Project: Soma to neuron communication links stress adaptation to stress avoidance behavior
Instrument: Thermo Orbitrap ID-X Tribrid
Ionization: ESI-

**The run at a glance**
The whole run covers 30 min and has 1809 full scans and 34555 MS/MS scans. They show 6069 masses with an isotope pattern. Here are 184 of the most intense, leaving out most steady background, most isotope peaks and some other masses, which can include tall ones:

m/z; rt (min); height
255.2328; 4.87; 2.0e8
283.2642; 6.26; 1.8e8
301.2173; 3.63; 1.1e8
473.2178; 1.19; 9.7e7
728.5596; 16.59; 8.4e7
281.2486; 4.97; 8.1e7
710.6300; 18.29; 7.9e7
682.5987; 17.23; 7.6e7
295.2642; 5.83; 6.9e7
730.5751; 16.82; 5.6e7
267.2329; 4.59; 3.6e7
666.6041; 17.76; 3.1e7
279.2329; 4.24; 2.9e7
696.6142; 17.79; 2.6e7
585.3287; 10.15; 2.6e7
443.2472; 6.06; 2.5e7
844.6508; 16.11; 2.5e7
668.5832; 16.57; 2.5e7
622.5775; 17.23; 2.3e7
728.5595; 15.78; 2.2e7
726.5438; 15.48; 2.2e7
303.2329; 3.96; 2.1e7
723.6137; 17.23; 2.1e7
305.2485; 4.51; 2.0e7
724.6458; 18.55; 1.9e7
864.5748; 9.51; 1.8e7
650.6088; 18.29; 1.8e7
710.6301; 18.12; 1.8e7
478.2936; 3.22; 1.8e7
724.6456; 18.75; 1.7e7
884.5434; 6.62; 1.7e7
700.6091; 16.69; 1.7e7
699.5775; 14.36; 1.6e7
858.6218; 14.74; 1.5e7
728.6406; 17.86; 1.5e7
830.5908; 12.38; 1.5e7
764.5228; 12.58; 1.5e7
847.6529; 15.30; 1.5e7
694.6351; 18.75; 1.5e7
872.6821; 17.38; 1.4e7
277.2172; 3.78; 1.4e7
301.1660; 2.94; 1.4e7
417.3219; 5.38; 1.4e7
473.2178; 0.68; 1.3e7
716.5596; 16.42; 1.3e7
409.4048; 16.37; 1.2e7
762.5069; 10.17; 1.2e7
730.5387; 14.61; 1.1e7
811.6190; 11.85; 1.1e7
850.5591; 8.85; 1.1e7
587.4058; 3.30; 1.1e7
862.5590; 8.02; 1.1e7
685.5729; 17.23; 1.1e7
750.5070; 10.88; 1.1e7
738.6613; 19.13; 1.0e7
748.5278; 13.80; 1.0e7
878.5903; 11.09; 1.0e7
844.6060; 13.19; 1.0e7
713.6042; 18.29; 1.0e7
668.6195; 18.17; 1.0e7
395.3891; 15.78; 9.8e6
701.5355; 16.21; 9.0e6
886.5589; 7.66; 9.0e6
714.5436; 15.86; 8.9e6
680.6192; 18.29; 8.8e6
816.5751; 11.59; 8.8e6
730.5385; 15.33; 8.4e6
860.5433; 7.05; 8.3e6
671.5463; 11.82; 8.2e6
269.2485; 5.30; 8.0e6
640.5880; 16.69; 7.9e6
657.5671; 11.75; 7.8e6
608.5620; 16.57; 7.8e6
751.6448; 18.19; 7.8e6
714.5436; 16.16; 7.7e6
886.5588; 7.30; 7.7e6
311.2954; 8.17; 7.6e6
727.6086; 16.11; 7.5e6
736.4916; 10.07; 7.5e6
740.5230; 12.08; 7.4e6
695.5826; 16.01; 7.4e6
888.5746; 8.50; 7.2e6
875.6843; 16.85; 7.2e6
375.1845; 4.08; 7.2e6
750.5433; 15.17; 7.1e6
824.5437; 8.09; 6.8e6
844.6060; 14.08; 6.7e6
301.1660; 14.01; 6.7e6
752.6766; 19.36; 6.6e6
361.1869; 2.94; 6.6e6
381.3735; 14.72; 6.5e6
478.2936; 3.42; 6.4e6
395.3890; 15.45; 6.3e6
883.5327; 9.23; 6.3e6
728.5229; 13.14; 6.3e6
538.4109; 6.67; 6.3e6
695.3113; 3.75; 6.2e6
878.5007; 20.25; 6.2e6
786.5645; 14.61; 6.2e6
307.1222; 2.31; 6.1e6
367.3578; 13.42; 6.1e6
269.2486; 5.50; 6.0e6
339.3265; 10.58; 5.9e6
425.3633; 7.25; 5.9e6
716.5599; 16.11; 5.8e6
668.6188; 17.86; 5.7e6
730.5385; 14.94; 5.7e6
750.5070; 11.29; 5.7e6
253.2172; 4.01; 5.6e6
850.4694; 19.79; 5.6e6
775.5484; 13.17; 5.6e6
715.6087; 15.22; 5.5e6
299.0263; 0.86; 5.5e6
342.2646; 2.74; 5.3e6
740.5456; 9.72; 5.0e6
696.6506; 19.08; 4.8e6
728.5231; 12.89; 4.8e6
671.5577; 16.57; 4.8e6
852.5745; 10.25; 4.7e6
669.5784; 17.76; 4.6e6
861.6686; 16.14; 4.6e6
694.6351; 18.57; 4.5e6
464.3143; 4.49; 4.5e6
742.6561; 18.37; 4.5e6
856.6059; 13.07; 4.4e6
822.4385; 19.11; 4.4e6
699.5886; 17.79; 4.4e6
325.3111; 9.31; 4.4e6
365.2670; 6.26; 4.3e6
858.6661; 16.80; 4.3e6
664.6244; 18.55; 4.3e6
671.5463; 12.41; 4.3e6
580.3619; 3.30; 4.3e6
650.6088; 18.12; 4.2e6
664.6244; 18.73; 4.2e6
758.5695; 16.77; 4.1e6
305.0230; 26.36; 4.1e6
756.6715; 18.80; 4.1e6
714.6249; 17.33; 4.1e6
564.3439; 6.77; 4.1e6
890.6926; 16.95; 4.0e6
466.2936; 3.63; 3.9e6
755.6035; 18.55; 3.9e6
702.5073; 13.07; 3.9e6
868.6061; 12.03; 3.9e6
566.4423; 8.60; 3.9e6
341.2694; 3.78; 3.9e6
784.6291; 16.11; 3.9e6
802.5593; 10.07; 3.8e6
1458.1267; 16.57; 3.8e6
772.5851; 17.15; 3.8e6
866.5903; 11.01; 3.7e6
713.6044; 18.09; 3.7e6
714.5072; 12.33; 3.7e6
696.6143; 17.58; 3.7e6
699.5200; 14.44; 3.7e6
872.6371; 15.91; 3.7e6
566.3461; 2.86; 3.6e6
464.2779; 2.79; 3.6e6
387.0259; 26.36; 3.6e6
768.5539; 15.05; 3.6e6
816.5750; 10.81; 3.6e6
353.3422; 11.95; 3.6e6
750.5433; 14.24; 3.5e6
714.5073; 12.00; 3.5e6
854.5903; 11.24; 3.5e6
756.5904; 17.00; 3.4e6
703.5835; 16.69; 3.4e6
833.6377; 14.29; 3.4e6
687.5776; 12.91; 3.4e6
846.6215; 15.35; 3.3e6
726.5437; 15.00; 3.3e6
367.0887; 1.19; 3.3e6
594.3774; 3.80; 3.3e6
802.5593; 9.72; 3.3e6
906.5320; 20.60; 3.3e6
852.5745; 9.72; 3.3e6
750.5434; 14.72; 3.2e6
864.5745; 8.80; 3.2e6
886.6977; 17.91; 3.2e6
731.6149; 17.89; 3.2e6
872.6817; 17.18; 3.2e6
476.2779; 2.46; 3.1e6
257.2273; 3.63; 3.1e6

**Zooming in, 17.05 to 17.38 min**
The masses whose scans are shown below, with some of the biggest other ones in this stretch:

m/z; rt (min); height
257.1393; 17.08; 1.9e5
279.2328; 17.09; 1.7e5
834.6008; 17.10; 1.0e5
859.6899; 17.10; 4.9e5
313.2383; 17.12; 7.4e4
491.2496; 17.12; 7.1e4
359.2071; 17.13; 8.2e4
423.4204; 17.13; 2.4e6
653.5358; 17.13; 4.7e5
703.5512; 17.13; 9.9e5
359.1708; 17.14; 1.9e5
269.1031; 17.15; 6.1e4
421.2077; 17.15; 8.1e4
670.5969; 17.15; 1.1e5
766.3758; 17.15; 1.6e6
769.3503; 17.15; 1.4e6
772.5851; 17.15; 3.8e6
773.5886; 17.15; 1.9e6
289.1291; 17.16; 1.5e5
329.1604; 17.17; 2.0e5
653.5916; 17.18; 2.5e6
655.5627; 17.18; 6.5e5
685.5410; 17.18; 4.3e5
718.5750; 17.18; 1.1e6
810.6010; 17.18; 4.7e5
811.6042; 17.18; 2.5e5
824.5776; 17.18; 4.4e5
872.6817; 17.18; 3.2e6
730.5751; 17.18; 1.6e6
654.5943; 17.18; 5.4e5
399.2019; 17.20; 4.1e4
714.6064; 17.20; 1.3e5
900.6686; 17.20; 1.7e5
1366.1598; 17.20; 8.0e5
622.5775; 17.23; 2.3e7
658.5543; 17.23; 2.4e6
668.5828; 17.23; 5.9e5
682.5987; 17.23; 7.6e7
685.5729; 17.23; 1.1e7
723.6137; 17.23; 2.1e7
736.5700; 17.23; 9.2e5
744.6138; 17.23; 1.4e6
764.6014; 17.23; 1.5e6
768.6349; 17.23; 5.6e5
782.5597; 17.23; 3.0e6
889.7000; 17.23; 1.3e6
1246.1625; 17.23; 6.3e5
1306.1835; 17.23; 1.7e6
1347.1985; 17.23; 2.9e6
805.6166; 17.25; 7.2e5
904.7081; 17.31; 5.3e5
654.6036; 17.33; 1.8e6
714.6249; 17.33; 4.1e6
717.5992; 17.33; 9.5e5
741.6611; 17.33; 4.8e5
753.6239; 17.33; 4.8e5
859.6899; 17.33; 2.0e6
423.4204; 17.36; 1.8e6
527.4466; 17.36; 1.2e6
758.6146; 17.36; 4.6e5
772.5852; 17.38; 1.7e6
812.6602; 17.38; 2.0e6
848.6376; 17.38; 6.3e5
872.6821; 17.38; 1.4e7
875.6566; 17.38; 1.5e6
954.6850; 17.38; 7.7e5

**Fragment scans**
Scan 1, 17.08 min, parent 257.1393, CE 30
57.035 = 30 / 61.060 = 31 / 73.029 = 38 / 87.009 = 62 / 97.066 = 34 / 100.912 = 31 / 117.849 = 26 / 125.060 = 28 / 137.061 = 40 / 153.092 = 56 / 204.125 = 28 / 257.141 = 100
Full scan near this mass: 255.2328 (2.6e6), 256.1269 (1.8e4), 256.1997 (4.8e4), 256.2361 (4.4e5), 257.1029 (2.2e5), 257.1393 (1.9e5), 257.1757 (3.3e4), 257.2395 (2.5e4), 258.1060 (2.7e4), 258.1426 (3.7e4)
Best ion formula, uncertain: C13H21O5-. The spectrum may be mixed.
Assigned peaks: 257.141 C13H21O5- (precursor); 153.092 C9H13O2-; 137.061 C8H9O2-; 125.060 C7H9O2-; 97.066 C6H9O-; 87.009 C3H3O3-; 73.029 C3H5O2-; 57.035 C3H5O-

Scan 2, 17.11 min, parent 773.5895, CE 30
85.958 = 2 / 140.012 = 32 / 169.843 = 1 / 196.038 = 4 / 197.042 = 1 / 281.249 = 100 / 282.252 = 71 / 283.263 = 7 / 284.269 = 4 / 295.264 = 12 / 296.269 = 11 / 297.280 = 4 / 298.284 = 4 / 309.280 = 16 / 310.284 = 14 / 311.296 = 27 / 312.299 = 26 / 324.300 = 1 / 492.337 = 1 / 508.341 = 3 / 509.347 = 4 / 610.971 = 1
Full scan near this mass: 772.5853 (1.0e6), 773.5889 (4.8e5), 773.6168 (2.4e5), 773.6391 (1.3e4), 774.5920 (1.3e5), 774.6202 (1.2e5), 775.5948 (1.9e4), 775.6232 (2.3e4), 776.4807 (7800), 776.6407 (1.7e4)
[M-H]- of PE 38:1, C43H84NO8P. What was isolated is the M+1 isotope of that ion.

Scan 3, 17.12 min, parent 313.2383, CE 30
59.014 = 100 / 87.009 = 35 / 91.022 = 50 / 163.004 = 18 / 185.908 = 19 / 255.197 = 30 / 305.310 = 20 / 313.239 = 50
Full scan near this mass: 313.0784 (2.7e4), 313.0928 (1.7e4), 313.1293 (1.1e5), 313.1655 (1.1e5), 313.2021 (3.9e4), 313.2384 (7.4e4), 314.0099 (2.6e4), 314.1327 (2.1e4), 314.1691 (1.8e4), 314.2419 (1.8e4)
Best ion formula, uncertain: C18H33O4-. The spectrum may be mixed.
Assigned peaks: 313.239 C18H33O4- (precursor); 255.197 C15H27O3- (loss of C3H6O); 87.009 C3H3O3-; 59.014 C2H3O2-

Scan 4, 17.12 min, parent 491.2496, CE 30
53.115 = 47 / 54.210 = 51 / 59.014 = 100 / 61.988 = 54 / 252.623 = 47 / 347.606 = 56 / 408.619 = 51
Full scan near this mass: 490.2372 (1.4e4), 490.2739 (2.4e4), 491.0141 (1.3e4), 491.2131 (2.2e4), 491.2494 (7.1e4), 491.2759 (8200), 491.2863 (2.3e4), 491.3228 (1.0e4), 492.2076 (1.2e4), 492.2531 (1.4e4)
Best ion formula, uncertain: C23H39O11-. This ion alone may not settle the call. Much of the strong signal is not assigned to this ion. The spectrum may be mixed.

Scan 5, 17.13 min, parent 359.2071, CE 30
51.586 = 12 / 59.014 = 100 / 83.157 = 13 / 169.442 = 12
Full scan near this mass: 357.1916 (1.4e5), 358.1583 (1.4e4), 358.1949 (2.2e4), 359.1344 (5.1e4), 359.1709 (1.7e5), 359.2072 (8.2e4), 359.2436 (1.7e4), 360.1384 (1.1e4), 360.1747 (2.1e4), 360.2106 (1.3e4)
Composition C18H31O7-; not identified further. A better scan would help confirm this. The spectrum may be mixed.
Assigned peaks: 59.014 C2H3O2-

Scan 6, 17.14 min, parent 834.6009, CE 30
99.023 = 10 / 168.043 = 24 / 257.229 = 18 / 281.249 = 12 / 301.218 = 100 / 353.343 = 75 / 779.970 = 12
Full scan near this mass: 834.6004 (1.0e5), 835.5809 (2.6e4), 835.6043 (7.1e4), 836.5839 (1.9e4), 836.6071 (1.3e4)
Likely formula C48H86NO8P ([M-H]-, ion C48H85NO8P-).
Assigned peaks: 353.343 C23H45O2-; 301.218 C20H29O2-; 281.249 C18H33O2-; 168.043 C4H11NO4P-

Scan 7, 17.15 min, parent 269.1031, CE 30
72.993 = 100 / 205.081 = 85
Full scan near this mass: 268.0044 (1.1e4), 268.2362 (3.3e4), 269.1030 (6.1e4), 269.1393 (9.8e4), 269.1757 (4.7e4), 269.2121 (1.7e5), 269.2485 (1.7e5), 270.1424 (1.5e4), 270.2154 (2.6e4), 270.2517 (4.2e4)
Best ion formula, uncertain: C13H17O6-. A better scan would help confirm this. The spectrum may be mixed.
Assigned peaks: 72.993 C2HO3-

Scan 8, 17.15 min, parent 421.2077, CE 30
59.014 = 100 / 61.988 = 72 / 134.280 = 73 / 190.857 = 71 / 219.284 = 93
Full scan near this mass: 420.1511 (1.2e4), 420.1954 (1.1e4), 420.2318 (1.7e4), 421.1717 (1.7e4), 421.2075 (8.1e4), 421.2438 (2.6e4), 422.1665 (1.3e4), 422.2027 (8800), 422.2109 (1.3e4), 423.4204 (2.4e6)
Best ion formula, uncertain: C19H33O10-. A better scan would help confirm this. Much of the strong signal is not assigned to this ion.

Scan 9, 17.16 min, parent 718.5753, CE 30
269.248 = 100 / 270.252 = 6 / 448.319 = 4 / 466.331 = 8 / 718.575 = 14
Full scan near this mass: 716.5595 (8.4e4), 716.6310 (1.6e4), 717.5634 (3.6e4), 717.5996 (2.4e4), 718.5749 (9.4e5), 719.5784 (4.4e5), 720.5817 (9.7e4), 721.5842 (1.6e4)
Likely the lipid PE O-35:0 (C40H82NO7P, [M-H]-).
Assigned peaks: 718.575 C40H81NO7P- (precursor); 466.331 C23H49NO6P-; 269.248 C17H33O2-

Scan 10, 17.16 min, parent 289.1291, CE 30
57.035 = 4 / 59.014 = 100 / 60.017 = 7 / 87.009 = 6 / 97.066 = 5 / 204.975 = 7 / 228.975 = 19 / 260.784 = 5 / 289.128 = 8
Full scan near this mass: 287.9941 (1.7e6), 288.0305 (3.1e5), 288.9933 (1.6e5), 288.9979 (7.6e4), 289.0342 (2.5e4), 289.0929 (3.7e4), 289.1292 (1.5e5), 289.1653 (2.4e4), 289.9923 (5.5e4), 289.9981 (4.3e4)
Best ion formula, uncertain: C13H21O7-. A better scan would help confirm this. The spectrum may be mixed.
Assigned peaks: 289.128 C13H21O7- (precursor); 97.066 C6H9O-; 87.009 C3H3O3-; 59.014 C2H3O2-; 57.035 C3H5O-

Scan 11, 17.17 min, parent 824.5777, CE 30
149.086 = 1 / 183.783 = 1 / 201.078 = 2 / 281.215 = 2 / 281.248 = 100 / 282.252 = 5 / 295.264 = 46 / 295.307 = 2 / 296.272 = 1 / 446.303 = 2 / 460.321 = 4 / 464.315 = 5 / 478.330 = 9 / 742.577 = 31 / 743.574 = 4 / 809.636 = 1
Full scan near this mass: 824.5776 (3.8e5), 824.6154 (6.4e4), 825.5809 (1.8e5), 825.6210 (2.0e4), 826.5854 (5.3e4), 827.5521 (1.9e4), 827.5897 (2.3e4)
Tentatively the lipid PE O-38:2 (C43H84NO7P, [M-H+HCOONa]-). This ion alone may not settle the call.
Assigned peaks: 742.577 C42H81NO7P- (loss of C2H3NaO2); 478.330 C24H49NO6P-; 464.315 C23H47NO6P-; 295.264 C19H35O2-; 281.248 C18H33O2-

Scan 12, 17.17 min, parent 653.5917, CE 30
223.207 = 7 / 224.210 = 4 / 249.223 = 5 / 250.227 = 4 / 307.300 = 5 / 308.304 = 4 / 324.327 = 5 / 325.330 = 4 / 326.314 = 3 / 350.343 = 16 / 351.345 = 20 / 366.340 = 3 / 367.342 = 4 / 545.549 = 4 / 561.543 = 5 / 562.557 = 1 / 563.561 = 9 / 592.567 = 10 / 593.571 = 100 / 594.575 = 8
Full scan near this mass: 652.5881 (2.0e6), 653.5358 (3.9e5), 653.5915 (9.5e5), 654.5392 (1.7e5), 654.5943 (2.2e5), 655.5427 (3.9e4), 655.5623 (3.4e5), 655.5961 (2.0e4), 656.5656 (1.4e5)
Best ion formula, uncertain: C40H78NO5-. What was isolated is the M+1 isotope of that ion.

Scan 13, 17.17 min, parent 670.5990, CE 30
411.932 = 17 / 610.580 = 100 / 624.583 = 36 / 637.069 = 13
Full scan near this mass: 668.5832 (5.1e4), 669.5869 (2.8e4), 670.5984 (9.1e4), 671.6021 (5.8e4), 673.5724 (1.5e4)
Best ion formula, uncertain: C40H80NO6-.

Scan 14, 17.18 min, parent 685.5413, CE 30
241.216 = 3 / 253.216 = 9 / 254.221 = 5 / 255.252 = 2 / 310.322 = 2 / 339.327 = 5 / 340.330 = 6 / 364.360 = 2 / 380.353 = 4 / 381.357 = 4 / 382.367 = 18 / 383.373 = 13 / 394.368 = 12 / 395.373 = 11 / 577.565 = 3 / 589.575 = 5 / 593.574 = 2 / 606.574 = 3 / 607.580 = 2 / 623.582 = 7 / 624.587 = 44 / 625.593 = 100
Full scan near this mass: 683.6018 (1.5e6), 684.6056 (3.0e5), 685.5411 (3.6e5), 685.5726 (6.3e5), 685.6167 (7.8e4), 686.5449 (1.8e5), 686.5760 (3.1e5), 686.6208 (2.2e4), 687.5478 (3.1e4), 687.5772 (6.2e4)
Reads as inorganic or metal-containing ion. A better scan would help confirm this. The spectrum may be mixed.

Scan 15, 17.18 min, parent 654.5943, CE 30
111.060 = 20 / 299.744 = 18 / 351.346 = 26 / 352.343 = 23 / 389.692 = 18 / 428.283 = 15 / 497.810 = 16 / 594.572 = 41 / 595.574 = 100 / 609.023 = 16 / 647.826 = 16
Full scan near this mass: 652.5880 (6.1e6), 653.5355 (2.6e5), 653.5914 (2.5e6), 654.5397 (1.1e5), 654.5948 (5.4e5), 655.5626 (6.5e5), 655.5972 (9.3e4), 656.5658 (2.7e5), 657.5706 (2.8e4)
Best ion formula, uncertain: C40H78NO5-. What was isolated is the M+2 isotope of that ion.

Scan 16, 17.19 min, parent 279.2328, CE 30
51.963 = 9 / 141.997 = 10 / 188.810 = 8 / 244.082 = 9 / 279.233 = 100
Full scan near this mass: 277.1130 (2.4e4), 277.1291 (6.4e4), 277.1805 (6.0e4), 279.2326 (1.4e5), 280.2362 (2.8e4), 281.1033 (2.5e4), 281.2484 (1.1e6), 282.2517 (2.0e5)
Composition C18H31O2-; not identified further. Possibly formed in the source.

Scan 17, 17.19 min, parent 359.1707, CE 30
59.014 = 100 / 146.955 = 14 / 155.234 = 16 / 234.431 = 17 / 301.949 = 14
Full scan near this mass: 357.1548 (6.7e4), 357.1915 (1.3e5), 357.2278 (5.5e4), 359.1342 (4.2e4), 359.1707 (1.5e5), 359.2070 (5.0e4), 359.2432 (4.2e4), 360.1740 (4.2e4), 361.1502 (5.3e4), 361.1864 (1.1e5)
Best ion formula, uncertain: C17H27O8-.
Assigned peaks: 59.014 C2H3O2-

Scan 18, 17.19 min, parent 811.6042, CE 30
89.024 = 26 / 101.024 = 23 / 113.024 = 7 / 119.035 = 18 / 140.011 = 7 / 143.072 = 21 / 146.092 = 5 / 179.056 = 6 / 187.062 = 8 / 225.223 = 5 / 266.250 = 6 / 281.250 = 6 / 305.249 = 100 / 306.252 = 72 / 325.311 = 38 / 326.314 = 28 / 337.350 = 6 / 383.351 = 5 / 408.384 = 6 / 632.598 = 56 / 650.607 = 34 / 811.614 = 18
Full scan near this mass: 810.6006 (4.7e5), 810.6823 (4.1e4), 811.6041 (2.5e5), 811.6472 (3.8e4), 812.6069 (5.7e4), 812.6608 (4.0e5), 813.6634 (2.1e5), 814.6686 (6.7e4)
Composition C46H85NO8P-; not identified further. Class: Glycerophospholipids. What was isolated is the M+1 isotope of that ion.

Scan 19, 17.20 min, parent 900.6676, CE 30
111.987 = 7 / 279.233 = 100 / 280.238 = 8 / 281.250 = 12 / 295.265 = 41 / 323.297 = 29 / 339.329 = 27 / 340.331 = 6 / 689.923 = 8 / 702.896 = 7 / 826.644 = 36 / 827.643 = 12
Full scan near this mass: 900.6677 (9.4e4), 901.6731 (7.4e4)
Composition C50H95NO10P-; not identified further. Class: Glycerophospholipids. A better scan would help confirm this.
Assigned peaks: 827.643 C47H90NO8P-•; 826.644 C48H91O8P-•; 295.265 C19H35O2-; 279.233 C18H31O2-

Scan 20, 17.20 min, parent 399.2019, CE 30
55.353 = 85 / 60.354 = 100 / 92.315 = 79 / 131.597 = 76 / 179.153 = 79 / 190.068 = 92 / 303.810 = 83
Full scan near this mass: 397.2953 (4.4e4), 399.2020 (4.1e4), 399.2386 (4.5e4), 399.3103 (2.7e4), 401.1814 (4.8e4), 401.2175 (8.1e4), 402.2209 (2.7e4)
Best ion formula, uncertain: C20H31O8-. Much of the strong signal is not assigned to this ion. The spectrum may be mixed.

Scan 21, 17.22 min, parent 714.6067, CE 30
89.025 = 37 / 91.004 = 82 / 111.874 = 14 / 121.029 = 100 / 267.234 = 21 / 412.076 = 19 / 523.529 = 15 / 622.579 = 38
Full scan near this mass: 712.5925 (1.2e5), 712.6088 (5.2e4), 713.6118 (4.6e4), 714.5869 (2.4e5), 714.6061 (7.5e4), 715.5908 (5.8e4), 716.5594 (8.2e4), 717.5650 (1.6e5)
Formula candidates: C42H84NO5S- 0.18. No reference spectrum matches. The spectrum may be mixed.

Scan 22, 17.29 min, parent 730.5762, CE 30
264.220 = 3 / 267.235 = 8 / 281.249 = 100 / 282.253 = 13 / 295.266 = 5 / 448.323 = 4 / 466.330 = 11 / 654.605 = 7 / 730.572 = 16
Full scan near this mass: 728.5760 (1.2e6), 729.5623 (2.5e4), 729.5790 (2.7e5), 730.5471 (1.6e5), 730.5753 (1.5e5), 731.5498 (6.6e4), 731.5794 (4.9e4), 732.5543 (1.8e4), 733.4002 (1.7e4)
Likely formula C41H82NO7P ([M-H]-, ion C41H81NO7P-). Class: Glycerophospholipids.
Assigned peaks: 730.572 C41H81NO7P- (precursor); 466.330 C23H49NO6P-; 281.249 C18H33O2-

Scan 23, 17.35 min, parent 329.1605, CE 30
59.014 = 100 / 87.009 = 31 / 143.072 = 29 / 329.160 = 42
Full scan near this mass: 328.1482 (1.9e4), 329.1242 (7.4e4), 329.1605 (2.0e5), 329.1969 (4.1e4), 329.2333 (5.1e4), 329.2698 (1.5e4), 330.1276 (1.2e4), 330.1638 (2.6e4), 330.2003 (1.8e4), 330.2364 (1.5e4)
Best ion formula, uncertain: C16H25O7-. A better scan would help confirm this.
Assigned peaks: 329.160 C16H25O7- (precursor); 143.072 C7H11O3-; 87.009 C3H3O3-; 59.014 C2H3O2-

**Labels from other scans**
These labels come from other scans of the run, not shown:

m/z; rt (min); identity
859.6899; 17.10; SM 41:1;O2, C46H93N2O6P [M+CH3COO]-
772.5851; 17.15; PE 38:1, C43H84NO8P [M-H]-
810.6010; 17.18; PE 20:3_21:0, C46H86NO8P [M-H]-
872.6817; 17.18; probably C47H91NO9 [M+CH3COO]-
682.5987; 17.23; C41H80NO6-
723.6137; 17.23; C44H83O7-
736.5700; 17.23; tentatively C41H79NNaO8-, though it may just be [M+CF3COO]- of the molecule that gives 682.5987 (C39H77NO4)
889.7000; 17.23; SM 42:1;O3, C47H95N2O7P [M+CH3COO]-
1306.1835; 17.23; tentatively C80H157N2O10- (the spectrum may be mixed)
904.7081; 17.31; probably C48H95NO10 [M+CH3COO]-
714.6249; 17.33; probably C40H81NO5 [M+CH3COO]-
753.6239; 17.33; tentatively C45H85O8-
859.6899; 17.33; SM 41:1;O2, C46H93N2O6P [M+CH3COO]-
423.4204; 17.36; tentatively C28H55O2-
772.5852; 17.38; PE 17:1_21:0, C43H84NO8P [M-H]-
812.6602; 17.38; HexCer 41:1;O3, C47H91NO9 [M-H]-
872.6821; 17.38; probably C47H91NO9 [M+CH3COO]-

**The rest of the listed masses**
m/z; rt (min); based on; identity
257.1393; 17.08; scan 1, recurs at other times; tentatively C13H21O5- (the spectrum may be mixed) (perhaps background, or a peak's tail)
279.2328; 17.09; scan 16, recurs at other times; probably C18H31O2- (perhaps background, or a peak's tail)
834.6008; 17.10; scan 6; probably C48H86NO8P [M-H]-
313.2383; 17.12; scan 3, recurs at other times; tentatively C18H33O4- (the spectrum may be mixed) (perhaps background, or a peak's tail)
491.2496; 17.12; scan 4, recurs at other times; tentatively C23H39O11- (the spectrum may be mixed) (perhaps background, or a peak's tail)
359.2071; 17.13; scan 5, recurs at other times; probably C18H31O7- (the spectrum may be mixed) (perhaps background, or a peak's tail)
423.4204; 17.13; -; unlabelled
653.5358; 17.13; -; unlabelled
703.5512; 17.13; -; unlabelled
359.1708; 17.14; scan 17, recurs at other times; tentatively C17H27O8- (perhaps background, or a peak's tail)
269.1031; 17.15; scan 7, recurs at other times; tentatively C13H17O6- (the spectrum may be mixed) (perhaps background, or a peak's tail)
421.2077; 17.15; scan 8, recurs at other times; tentatively C19H33O10- (the spectrum may be mixed) (perhaps background, or a peak's tail)
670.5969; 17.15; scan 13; tentatively C40H80NO6-
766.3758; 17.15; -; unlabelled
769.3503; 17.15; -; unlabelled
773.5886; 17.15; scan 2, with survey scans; probably an isotope peak of 772.5851
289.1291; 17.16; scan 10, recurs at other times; tentatively C13H21O7- (the spectrum may be mixed) (perhaps background, or a peak's tail)
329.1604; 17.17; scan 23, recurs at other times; tentatively C16H25O7- (perhaps background, or a peak's tail)
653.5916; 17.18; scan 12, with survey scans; probably an isotope peak of 652.5881
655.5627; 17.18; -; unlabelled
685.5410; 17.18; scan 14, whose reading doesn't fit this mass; unlabelled
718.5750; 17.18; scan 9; likely PE O-35:0, C40H82NO7P [M-H]-
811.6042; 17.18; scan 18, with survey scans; probably an isotope peak of 810.6010
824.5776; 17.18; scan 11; tentatively PE O-38:2, C43H84NO7P [M-H+HCOONa]-
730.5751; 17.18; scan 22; probably C41H82NO7P [M-H]-
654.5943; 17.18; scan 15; perhaps an isotope peak of C40H78NO5-
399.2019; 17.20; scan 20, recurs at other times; tentatively C20H31O8- (the spectrum may be mixed) (perhaps background, or a peak's tail)
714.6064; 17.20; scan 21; unlabelled
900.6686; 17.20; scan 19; probably C50H95NO10P-
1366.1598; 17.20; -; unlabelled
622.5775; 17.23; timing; probably [M-H]- of the molecule that gives 682.5987 (C39H77NO4)
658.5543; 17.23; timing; probably [M+Cl]- of the molecule that gives 682.5987 (C39H77NO4)
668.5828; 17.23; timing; probably [M+HCOO]- of the molecule that gives 682.5987 (C39H77NO4)
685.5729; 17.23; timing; probably [M+NO3]- of the molecule that gives 682.5987 (C39H77NO4)
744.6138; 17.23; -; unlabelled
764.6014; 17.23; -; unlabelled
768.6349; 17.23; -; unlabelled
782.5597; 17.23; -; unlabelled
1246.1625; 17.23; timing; probably [2M-H]- of the molecule that gives 682.5987 (C39H77NO4)
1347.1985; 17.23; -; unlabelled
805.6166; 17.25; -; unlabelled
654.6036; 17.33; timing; probably [M-H]- of the molecule that gives 714.6249 (C40H81NO5)
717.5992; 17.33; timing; probably [M+NO3]- of the molecule that gives 714.6249 (C40H81NO5)
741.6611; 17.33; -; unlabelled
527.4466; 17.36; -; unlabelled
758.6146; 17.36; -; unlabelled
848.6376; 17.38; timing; probably [M+Cl]- of the molecule that gives 812.6602 (HexCer 41:1;O3)
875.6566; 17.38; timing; probably [M+NO3]- of the molecule that gives 812.6602 (HexCer 41:1;O3)
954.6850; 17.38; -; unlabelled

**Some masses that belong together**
- At 17.23 min, 6 masses probably come from one molecule, C39H77NO4: 682.5987 [M+CH3COO]-, 622.5775 [M-H]-, 668.5828 [M+HCOO]-, 658.5543 [M+Cl]-, 685.5729 [M+NO3]- and 1246.1625 [2M-H]-.
- At 17.33 min, 3 masses probably come from one molecule, C40H81NO5: 714.6249 [M+CH3COO]-, 654.6036 [M-H]- and 717.5992 [M+NO3]-.
- At 17.38 min, 3 masses probably come from one molecule, HexCer 41:1;O3 (C47H91NO9): 812.6602 [M-H]-, 848.6376 [M+Cl]- and 875.6566 [M+NO3]-.